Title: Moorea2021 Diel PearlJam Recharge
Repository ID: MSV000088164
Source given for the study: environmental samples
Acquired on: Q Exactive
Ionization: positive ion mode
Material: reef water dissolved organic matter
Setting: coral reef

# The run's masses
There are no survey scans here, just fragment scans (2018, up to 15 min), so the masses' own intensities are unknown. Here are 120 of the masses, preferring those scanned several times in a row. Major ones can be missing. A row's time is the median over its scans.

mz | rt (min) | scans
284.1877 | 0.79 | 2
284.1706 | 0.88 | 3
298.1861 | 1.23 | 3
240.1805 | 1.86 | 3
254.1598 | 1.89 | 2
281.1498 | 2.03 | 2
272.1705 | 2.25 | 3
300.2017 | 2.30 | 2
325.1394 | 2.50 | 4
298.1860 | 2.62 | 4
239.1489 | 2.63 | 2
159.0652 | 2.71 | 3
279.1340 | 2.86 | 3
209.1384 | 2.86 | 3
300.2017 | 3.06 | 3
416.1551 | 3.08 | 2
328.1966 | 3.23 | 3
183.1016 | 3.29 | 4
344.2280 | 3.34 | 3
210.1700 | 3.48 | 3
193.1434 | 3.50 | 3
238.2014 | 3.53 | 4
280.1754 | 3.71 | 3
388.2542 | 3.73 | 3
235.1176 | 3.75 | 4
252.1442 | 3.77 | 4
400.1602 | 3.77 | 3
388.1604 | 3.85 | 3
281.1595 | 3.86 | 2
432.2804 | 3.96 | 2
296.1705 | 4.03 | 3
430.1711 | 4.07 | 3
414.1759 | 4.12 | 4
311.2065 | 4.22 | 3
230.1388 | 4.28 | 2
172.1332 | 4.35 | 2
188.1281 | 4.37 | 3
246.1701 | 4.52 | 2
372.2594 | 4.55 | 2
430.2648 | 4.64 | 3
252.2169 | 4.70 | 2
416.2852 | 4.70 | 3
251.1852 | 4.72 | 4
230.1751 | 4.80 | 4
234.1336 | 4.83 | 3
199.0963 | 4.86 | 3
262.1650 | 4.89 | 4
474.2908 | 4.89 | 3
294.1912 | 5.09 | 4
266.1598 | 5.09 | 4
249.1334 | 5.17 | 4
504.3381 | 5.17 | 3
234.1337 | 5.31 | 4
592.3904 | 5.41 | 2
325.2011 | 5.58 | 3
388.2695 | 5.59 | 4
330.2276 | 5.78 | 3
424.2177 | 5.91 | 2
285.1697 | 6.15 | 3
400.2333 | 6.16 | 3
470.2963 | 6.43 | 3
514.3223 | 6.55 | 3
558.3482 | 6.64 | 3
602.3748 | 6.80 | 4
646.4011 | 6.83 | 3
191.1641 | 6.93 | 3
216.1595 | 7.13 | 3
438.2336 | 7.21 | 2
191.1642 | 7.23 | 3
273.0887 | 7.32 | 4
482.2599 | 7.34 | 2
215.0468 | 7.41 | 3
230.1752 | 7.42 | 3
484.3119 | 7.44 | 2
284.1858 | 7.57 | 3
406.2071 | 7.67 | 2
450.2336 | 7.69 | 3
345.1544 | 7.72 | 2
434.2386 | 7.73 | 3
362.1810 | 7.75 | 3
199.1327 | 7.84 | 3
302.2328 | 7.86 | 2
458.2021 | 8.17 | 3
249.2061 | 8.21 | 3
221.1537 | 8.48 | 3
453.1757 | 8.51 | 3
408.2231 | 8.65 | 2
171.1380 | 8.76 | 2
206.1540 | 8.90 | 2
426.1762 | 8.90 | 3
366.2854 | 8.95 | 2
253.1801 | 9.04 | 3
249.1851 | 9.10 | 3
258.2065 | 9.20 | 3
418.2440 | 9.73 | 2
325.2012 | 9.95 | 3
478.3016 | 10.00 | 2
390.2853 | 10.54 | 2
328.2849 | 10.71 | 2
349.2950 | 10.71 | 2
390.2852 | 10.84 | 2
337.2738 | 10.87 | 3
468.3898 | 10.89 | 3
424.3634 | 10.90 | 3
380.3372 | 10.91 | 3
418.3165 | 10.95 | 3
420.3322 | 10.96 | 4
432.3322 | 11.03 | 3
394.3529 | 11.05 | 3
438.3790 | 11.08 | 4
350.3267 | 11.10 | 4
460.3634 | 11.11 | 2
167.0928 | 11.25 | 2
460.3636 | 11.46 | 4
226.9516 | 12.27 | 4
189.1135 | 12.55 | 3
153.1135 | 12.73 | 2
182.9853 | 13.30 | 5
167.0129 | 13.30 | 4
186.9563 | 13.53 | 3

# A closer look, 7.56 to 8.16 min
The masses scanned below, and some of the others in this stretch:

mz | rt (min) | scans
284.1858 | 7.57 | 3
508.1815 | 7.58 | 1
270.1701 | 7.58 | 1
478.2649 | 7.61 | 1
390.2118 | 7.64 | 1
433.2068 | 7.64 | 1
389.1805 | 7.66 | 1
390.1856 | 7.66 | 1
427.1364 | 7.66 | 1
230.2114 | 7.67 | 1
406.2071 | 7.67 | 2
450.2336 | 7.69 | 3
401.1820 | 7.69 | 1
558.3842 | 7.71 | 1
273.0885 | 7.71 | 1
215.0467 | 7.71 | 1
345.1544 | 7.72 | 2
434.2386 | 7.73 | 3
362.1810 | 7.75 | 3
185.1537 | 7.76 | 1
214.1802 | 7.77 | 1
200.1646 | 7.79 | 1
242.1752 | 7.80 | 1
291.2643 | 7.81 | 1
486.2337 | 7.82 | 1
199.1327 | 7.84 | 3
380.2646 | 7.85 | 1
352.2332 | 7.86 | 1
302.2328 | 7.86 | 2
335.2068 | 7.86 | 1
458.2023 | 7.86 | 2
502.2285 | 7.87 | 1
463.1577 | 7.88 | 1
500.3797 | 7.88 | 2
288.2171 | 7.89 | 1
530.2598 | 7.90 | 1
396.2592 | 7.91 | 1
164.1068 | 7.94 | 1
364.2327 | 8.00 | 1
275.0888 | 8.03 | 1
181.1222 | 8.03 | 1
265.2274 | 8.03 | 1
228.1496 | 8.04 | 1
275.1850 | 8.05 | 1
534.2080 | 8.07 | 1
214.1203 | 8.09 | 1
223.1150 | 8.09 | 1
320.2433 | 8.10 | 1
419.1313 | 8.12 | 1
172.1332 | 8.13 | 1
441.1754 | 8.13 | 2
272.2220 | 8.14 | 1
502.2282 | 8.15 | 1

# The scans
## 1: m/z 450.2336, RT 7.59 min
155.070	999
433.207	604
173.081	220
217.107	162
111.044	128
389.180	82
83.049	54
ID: Likely 1,4,7,14,17,20-hexaoxacyclohexacosane-8,13,21,26-tetrone, O=C1CCCCC(=O)OCCOCCOC(=O)CCCCC(=O)OCCOCCO1 (C20H32O10, [M+NH4]+). Confidence 0.73.
Fragment ions: m/z 433.207 C20H33O10+ loss of NH3; m/z 389.180 C18H29O9+ loss of C2H7NO; m/z 217.107 C10H17O5+; m/z 173.081 C8H13O4+; m/z 155.070 C8H11O3+; m/z 111.044 C6H7O2+; m/z 83.049 C5H7O+
Structure candidates for C20H32O10 [M+NH4]+, most likely first: 1,4,7,14,17,20-hexaoxacyclohexacosane-8,13,21,26-tetrone, O=C1CCCCC(=O)OCCOCCOC(=O)CCCCC(=O)OCCOCCO1 73%; none of these 27%

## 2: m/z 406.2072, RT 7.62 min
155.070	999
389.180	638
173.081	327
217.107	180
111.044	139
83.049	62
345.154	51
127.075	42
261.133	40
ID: Tentatively 1,4,7,14,17-pentaoxacyclotricosane-8,13,18,23-tetrone, O=C1CCCCC(=O)OCCOC(=O)CCCCC(=O)OCCOCCO1 (C18H28O9, [M+NH4]+). Confidence 0.64.
Fragment ions: m/z 389.180 C18H29O9+ loss of NH3; m/z 345.154 C16H25O8+ loss of C2H7NO; m/z 261.133 C12H21O6+; m/z 217.107 C10H17O5+; m/z 173.081 C8H13O4+; m/z 155.070 C8H11O3+; m/z 127.075 C7H11O2+; m/z 111.044 C6H7O2+; m/z 83.049 C5H7O+
Structure candidates for C18H28O9 [M+NH4]+, most likely first: 1,4,7,14,17-pentaoxacyclotricosane-8,13,18,23-tetrone, O=C1CCCCC(=O)OCCOC(=O)CCCCC(=O)OCCOCCO1 64%; none of these 36%

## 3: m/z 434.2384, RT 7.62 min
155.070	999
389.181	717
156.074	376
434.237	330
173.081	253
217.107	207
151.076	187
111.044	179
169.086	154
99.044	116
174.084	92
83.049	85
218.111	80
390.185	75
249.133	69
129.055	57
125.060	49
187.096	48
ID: Best ion formula, uncertain: C20H36NO9+. Confidence 0.55.
Fragment ions: m/z 434.237 C20H36NO9+ precursor; m/z 389.181 C18H29O9+ loss of C2H7N; m/z 249.133 C11H21O6+; m/z 217.107 C10H17O5+; m/z 187.096 C9H15O4+; m/z 173.081 C8H13O4+; m/z 169.086 C9H13O3+; m/z 155.070 C8H11O3+; m/z 151.076 C9H11O2+; m/z 129.055 C6H9O3+; m/z 125.060 C7H9O2+; m/z 111.044 C6H7O2+; m/z 99.044 C5H7O2+; m/z 83.049 C5H7O+

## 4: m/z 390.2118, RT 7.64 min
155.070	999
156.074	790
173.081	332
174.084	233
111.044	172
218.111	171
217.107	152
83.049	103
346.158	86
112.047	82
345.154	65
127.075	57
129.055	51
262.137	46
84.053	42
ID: Ion C18H32NO8+, likely [M+NH4]+ of C18H28O8; structure open. Confidence 0.80.
Fragment ions: m/z 345.154 C16H25O8+ loss of C2H7N; m/z 217.107 C10H17O5+; m/z 173.081 C8H13O4+; m/z 155.070 C8H11O3+; m/z 129.055 C6H9O3+; m/z 127.075 C7H11O2+; m/z 111.044 C6H7O2+; m/z 83.049 C5H7O+

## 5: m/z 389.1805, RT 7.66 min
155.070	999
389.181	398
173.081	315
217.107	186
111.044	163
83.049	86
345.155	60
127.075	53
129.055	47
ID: Appears at about the same time as scan 2, and the two masses fit one molecule, C18H28O9, as [M+NH4]+ there and [M+H]+ here. So this ion is probably C18H29O9+.
Fragment ions: m/z 389.181 C18H29O9+ precursor; m/z 345.155 C16H25O8+ loss of C2H4O; m/z 217.107 C10H17O5+; m/z 173.081 C8H13O4+; m/z 155.070 C8H11O3+; m/z 129.055 C6H9O3+; m/z 127.075 C7H11O2+; m/z 111.044 C6H7O2+; m/z 83.049 C5H7O+

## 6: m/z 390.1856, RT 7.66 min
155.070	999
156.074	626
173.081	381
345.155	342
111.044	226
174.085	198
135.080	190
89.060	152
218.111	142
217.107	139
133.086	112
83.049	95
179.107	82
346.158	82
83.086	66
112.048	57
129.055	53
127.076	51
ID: Best ion formula, uncertain: C18H29O9+. What was isolated is the M+1 isotope of that ion. Confidence 0.56.

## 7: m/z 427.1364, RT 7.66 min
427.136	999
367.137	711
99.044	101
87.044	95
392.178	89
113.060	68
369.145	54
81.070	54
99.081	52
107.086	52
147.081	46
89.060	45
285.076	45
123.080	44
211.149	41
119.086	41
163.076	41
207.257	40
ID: Elutes with scan 2, and the two masses fit one molecule, C18H28O9, as [M+NH4]+ there and [M+K]+ here. The ion is then C18H28KO9+.

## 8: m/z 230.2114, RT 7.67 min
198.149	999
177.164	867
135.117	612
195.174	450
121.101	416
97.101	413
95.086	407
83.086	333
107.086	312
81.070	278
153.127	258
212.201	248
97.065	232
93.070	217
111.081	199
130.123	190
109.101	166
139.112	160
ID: The ion is C13H28NO2+. Confidence 1.00.
Fragment ions: m/z 212.201 C13H26NO+ loss of H2O; m/z 195.174 C13H23O+ loss of H2O + NH3; m/z 177.164 C13H21+ loss of 2 H2O + NH3; m/z 153.127 C10H17O+; m/z 135.117 C10H15+; m/z 130.123 C7H16NO+; m/z 121.101 C9H13+; m/z 111.081 C7H11O+; m/z 109.101 C8H13+; m/z 107.086 C8H11+; m/z 97.101 C7H13+; m/z 97.065 C6H9O+; m/z 95.086 C7H11+; m/z 93.070 C7H9+; m/z 83.086 C6H11+; m/z 81.070 C6H9+

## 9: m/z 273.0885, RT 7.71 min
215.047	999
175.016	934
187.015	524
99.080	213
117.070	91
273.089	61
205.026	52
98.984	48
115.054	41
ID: Best ion formula, uncertain: C12H18O5P+. Confidence 0.78.
Fragment ions: m/z 273.089 C12H18O5P+ precursor; m/z 215.047 C9H12O4P+ loss of C3H6O; m/z 205.026 C7H10O5P+ loss of C5H8; m/z 187.015 C7H8O4P+ loss of C5H10O; m/z 175.016 C6H8O4P+ loss of C6H10O; m/z 117.070 C9H9+; m/z 115.054 C9H7+; m/z 99.080 C6H11O+; m/z 98.984 H4O4P+

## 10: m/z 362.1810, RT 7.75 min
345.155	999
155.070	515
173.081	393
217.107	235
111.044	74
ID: Tentatively 1,4,11,14-tetraoxacycloicosane-5,10,15,20-tetrone, O=C1CCCCC(=O)OCCOC(=O)CCCCC(=O)OCCO1 (C16H24O8, [M+NH4]+). Confidence 0.54. Likely class: Carboxylic acids and derivatives.
Fragment ions: m/z 345.155 C16H25O8+ loss of NH3; m/z 217.107 C10H17O5+; m/z 173.081 C8H13O4+; m/z 155.070 C8H11O3+; m/z 111.044 C6H7O2+
Structure candidates for C16H24O8 [M+NH4]+, most likely first: 1,4,11,14-tetraoxacycloicosane-5,10,15,20-tetrone, O=C1CCCCC(=O)OCCOC(=O)CCCCC(=O)OCCO1 54%; 1,6,11,16-tetraoxacycloicosane-2,5,12,15-tetrone, O=C1CCC(=O)OCCCCOC(=O)CCC(=O)OCCCCO1 3%; none of these 43%

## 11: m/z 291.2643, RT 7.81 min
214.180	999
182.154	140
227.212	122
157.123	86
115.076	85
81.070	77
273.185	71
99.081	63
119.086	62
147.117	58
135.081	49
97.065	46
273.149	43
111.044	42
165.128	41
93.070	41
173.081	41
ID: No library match. Candidate ion formulas, none certain: C15H35N2O3+ 0.09. Low-mass fragments fit 99.081 C6H11O+, 81.070 C6H9+.

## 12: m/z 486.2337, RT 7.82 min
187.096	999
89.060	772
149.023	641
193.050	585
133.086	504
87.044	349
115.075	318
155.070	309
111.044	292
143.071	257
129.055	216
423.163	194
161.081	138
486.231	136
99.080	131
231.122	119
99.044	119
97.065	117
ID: Ion C23H36NO10+, likely [M+NH4]+ of C23H32O10; structure open. Confidence 0.89.
Fragment ions: m/z 486.231 C23H36NO10+ precursor; m/z 231.122 C11H19O5+; m/z 193.050 C10H9O4+; m/z 187.096 C9H15O4+; m/z 161.081 C7H13O4+; m/z 155.070 C8H11O3+; m/z 149.023 C8H5O3+; m/z 143.071 C7H11O3+; m/z 133.086 C6H13O3+; m/z 129.055 C6H9O3+; m/z 115.075 C6H11O2+; m/z 111.044 C6H7O2+; m/z 99.080 C6H11O+; m/z 99.044 C5H7O2+; m/z 97.065 C6H9O+; m/z 89.060 C4H9O2+; m/z 87.044 C4H7O2+

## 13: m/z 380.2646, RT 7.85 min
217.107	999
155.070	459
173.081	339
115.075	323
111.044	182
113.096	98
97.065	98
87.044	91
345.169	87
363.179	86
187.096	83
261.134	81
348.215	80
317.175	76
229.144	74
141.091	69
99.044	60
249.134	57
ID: Ion C18H38NO7+, likely [M+NH4]+ of C18H34O7; structure open. Confidence 0.95.
Fragment ions: m/z 249.134 C11H21O6+; m/z 187.096 C9H15O4+; m/z 173.081 C8H13O4+; m/z 155.070 C8H11O3+; m/z 141.091 C8H13O2+; m/z 115.075 C6H11O2+; m/z 113.096 C7H13O+; m/z 111.044 C6H7O2+; m/z 99.044 C5H7O2+; m/z 97.065 C6H9O+; m/z 87.044 C4H7O2+

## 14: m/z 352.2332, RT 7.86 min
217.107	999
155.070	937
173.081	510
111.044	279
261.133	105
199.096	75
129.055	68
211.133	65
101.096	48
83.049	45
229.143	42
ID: Ion C16H34NO7+, likely [M+NH4]+ of C16H30O7; structure open. Confidence 0.99.
Fragment ions: m/z 173.081 C8H13O4+; m/z 155.070 C8H11O3+; m/z 129.055 C6H9O3+; m/z 111.044 C6H7O2+; m/z 101.096 C6H13O+; m/z 83.049 C5H7O+

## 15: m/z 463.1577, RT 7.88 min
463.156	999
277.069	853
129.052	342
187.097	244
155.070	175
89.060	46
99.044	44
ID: Ion C21H28NaO10+, likely [M+Na]+ of C21H28O10; structure open. Confidence 0.88. Likely class: Carboxylic acids and derivatives.
Fragment ions: m/z 463.156 C21H28NaO10+ precursor; m/z 277.069 C12H14NaO6+; m/z 187.097 C9H15O4+; m/z 155.070 C8H11O3+; m/z 129.052 C4H10NaO3+; m/z 99.044 C5H7O2+; m/z 89.060 C4H9O2+

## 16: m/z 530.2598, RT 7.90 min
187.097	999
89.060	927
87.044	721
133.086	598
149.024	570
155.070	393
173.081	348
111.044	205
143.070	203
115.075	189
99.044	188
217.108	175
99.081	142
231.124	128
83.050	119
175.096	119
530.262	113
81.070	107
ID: Ion C25H40NO11+, likely [M+NH4]+ of C25H36O11; structure open. Confidence 0.83.
Fragment ions: m/z 530.262 C25H40NO11+ precursor; m/z 217.108 C10H17O5+; m/z 187.097 C9H15O4+; m/z 175.096 C8H15O4+; m/z 173.081 C8H13O4+; m/z 155.070 C8H11O3+; m/z 149.024 C8H5O3+; m/z 143.070 C7H11O3+; m/z 133.086 C6H13O3+; m/z 115.075 C6H11O2+; m/z 111.044 C6H7O2+; m/z 99.081 C6H11O+; m/z 99.044 C5H7O2+; m/z 89.060 C4H9O2+; m/z 87.044 C4H7O2+; m/z 83.050 C5H7O+; m/z 81.070 C6H9+

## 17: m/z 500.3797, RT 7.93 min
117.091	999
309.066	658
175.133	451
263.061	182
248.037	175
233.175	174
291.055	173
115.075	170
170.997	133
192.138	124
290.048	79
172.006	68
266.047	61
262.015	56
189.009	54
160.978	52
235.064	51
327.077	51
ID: Likely PPG (8), CC(O)COC(C)COC(C)COC(C)COC(C)COC(C)COC(C)COC(C)CO or a close isomer (C24H50O9, [M+NH4]+). Confidence 0.81. Likely class: Organooxygen compounds.
Fragment ions: m/z 233.175 C12H25O4+; m/z 192.138 C12H18NO+; m/z 175.133 C9H19O3+; m/z 117.091 C6H13O2+; m/z 115.075 C6H11O2+
Structure candidates for C24H50O9 [M+NH4]+, most likely first: PPG (8), CC(O)COC(C)COC(C)COC(C)COC(C)COC(C)COC(C)COC(C)CO 39%; none of these 61%

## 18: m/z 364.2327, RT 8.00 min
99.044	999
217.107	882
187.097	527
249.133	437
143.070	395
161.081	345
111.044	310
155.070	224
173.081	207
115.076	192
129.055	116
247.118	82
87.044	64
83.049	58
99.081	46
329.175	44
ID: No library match. Candidate ion formulas, none certain: C17H34NO7+ 0.87. If right, neutral C17H30O7, [M+NH4]+. Under C17H34NO7+: assigned product ions: 249.133 C11H21O6+, 247.118 C11H19O6+, 217.107 C10H17O5+, 187.097 C9H15O4+, 173.081 C8H13O4+, 161.081 C7H13O4+, 155.070 C8H11O3+, 143.070 C7H11O3+, 129.055 C6H9O3+, 115.076 C6H11O2+, 111.044 C6H7O2+, 99.081 C6H11O+, 99.044 C5H7O2+, 87.044 C4H7O2+, 83.049 C5H7O+.

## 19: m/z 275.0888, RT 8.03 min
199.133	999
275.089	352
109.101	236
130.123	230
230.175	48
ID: The ion is C13H16NaO5+. This ion alone may not settle the call. Much of the strong signal is not assigned to this ion.

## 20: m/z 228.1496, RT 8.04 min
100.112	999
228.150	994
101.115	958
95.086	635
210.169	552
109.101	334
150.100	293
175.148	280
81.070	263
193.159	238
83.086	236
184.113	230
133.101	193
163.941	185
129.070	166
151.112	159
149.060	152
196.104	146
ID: Best ion formula, uncertain: C14H18N3+. This scan alone may not settle the call.

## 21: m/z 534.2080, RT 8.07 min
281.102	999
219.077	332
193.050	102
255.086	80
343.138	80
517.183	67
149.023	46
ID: Best ion formula, uncertain: C25H32N3O10+. Confidence 0.54.
Fragment ions: m/z 517.183 C25H29N2O10+ loss of NH3; m/z 343.138 C16H23O8+; m/z 281.102 C14H17O6+; m/z 255.086 C12H15O6+; m/z 219.077 C11H11N2O3+; m/z 193.050 C10H9O4+; m/z 149.023 C8H5O3+

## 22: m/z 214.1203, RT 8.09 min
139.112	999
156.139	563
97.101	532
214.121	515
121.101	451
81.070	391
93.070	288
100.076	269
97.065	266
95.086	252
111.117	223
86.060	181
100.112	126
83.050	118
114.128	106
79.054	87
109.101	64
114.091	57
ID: Best ion formula, uncertain: C12H17NNaO+. This scan alone may not settle the call. Confidence 0.79.
Fragment ions: m/z 214.121 C12H17NNaO+ precursor; m/z 139.112 C9H15O+ loss of C3H2NNa; m/z 121.101 C9H13+ loss of C3H4NNaO; m/z 114.091 C6H12NO+; m/z 111.117 C8H15+; m/z 109.101 C8H13+; m/z 100.112 C6H14N+; m/z 100.076 C5H10NO+; m/z 97.101 C7H13+; m/z 97.065 C6H9O+; m/z 95.086 C7H11+; m/z 93.070 C7H9+; m/z 86.060 C4H8NO+; m/z 83.050 C5H7O+; m/z 81.070 C6H9+; m/z 79.054 C6H7+

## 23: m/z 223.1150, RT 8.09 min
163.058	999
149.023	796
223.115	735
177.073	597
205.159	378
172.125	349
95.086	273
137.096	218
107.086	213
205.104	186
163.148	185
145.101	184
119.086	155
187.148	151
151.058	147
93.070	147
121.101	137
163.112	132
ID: The ion is C13H19OS+. This scan alone may not settle the call. Confidence 0.95.
Fragment ions: m/z 223.115 C13H19OS+ precursor; m/z 205.104 C13H17S+ loss of H2O; m/z 177.073 C11H13S+ loss of C2H6O; m/z 172.125 C13H16+•; m/z 163.148 C12H19+ loss of COS; m/z 163.112 C11H15O+ loss of C2H4S; m/z 163.058 C10H11S+ loss of C3H8O; m/z 151.058 C9H11S+ loss of C4H8O; m/z 145.101 C11H13+ loss of C2H6OS; m/z 137.096 C9H13O+ loss of C4H6S; m/z 121.101 C9H13+; m/z 119.086 C9H11+; m/z 107.086 C8H11+; m/z 95.086 C7H11+; m/z 93.070 C7H9+

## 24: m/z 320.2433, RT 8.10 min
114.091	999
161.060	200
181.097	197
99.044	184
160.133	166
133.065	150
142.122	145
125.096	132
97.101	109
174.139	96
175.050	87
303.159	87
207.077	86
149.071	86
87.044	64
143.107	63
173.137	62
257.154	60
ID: Best ion formula, uncertain: C16H34NO5+. Confidence 0.85.
Fragment ions: m/z 160.133 C8H18NO2+; m/z 143.107 C8H15O2+; m/z 142.122 C8H16NO+; m/z 133.065 C9H9O+; m/z 125.096 C8H13O+; m/z 114.091 C6H12NO+; m/z 99.044 C5H7O2+; m/z 97.101 C7H13+; m/z 87.044 C4H7O2+

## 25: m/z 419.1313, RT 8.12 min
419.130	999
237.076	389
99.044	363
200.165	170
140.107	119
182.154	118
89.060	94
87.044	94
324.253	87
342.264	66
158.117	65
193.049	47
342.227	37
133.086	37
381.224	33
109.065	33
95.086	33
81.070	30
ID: Best ion formula, uncertain: C19H24NaO9+. Confidence 0.57.
Fragment ions: m/z 419.130 C19H24NaO9+ precursor; m/z 237.076 C12H13O5+; m/z 193.049 C10H9O4+; m/z 133.086 C6H13O3+; m/z 109.065 C7H9O+; m/z 99.044 C5H7O2+; m/z 95.086 C7H11+; m/z 89.060 C4H9O2+; m/z 87.044 C4H7O2+; m/z 81.070 C6H9+

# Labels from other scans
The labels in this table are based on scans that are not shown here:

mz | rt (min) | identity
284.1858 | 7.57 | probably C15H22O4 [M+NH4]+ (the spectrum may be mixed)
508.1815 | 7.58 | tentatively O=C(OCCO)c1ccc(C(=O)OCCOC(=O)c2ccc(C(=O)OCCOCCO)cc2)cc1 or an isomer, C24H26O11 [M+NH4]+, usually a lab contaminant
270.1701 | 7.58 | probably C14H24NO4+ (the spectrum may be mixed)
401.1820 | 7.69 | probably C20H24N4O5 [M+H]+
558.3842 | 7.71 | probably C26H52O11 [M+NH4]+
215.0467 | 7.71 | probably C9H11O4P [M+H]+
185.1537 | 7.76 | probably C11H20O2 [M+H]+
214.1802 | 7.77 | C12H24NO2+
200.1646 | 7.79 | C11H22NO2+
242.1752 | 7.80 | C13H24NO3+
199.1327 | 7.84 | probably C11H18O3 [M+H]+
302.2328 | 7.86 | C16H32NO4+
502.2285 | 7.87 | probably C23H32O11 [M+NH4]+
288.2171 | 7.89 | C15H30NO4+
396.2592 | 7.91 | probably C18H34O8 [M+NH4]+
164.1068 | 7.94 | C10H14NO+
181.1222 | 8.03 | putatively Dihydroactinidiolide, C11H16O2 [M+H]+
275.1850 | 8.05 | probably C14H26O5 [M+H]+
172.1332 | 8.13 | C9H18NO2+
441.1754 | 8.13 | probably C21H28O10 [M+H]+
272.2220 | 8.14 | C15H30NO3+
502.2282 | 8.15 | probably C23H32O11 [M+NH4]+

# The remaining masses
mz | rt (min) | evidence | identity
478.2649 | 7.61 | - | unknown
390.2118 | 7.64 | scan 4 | probably C18H28O8 [M+NH4]+
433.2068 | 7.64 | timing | probably [M+H]+ of the molecule that gives 450.2336 (C20H32O10), usually a lab contaminant
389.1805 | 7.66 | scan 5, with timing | probably [M+H]+ of the molecule that gives 406.2071 (C18H28O9), usually a lab contaminant
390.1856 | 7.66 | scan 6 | perhaps an isotope peak of C18H29O9+
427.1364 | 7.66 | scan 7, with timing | probably [M+K]+ of the molecule that gives 406.2071 (C18H28O9), usually a lab contaminant
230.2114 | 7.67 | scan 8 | C13H28NO2+
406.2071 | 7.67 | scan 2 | tentatively 1,4,7,14,17-pentaoxacyclotricosane-8,13,18,23-tetrone, C18H28O9 [M+NH4]+, usually a lab contaminant
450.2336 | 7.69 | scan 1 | likely 1,4,7,14,17,20-hexaoxacyclohexacosane-8,13,21,26-tetrone, C20H32O10 [M+NH4]+, usually a lab contaminant
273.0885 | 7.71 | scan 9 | tentatively C12H18O5P+
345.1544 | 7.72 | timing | probably [M+H]+ of the molecule that gives 362.1810 (C16H24O8), usually a lab contaminant
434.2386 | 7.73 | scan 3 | tentatively C20H36NO9+
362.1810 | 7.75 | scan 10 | tentatively 1,4,11,14-tetraoxacycloicosane-5,10,15,20-tetrone, C16H24O8 [M+NH4]+, usually a lab contaminant
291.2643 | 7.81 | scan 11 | unknown
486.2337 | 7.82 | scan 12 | probably C23H32O10 [M+NH4]+
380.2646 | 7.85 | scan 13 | probably C18H34O7 [M+NH4]+
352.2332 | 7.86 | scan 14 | probably C16H30O7 [M+NH4]+
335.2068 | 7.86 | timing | probably [M+H]+ of the molecule that gives 352.2332 (C16H30O7)
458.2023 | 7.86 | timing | probably [M+NH4]+ of the molecule that gives 463.1577 (C21H28O10)
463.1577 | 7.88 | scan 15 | probably C21H28O10 [M+Na]+
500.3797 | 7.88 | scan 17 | likely PPG (8) or an isomer, C24H50O9 [M+NH4]+, usually a lab contaminant
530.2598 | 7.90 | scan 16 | probably C25H36O11 [M+NH4]+
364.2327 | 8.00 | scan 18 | unknown
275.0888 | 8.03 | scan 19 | probably C13H16NaO5+ (the spectrum may be mixed)
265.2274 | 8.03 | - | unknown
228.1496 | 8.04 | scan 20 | tentatively C14H18N3+
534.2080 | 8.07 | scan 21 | tentatively C25H32N3O10+
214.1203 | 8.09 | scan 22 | tentatively C12H17NNaO+
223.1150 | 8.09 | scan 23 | probably C13H19OS+
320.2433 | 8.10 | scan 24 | tentatively C16H34NO5+
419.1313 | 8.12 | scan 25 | tentatively C19H24NaO9+

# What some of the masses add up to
- At 7.67 min, 3 masses probably come from one molecule, tentatively 1,4,7,14,17-pentaoxacyclotricosane-8,13,18,23-tetrone (C18H28O9), usually a lab contaminant: 406.2071 [M+NH4]+, 389.1805 [M+H]+ and 427.1364 [M+K]+.
- At 7.69 min, 2 masses probably come from one molecule, likely 1,4,7,14,17,20-hexaoxacyclohexacosane-8,13,21,26-tetrone (C20H32O10), usually a lab contaminant: 450.2336 [M+NH4]+ and 433.2068 [M+H]+.
- At 7.75 min, 2 masses probably come from one molecule, tentatively 1,4,11,14-tetraoxacycloicosane-5,10,15,20-tetrone (C16H24O8), usually a lab contaminant: 362.1810 [M+NH4]+ and 345.1544 [M+H]+.
- At 7.86 min, 2 masses probably come from one molecule, C16H30O7: 352.2332 [M+NH4]+ and 335.2068 [M+H]+.
- At 7.88 min, 2 masses probably come from one molecule, C21H28O10: 463.1577 [M+Na]+ and 458.2023 [M+NH4]+.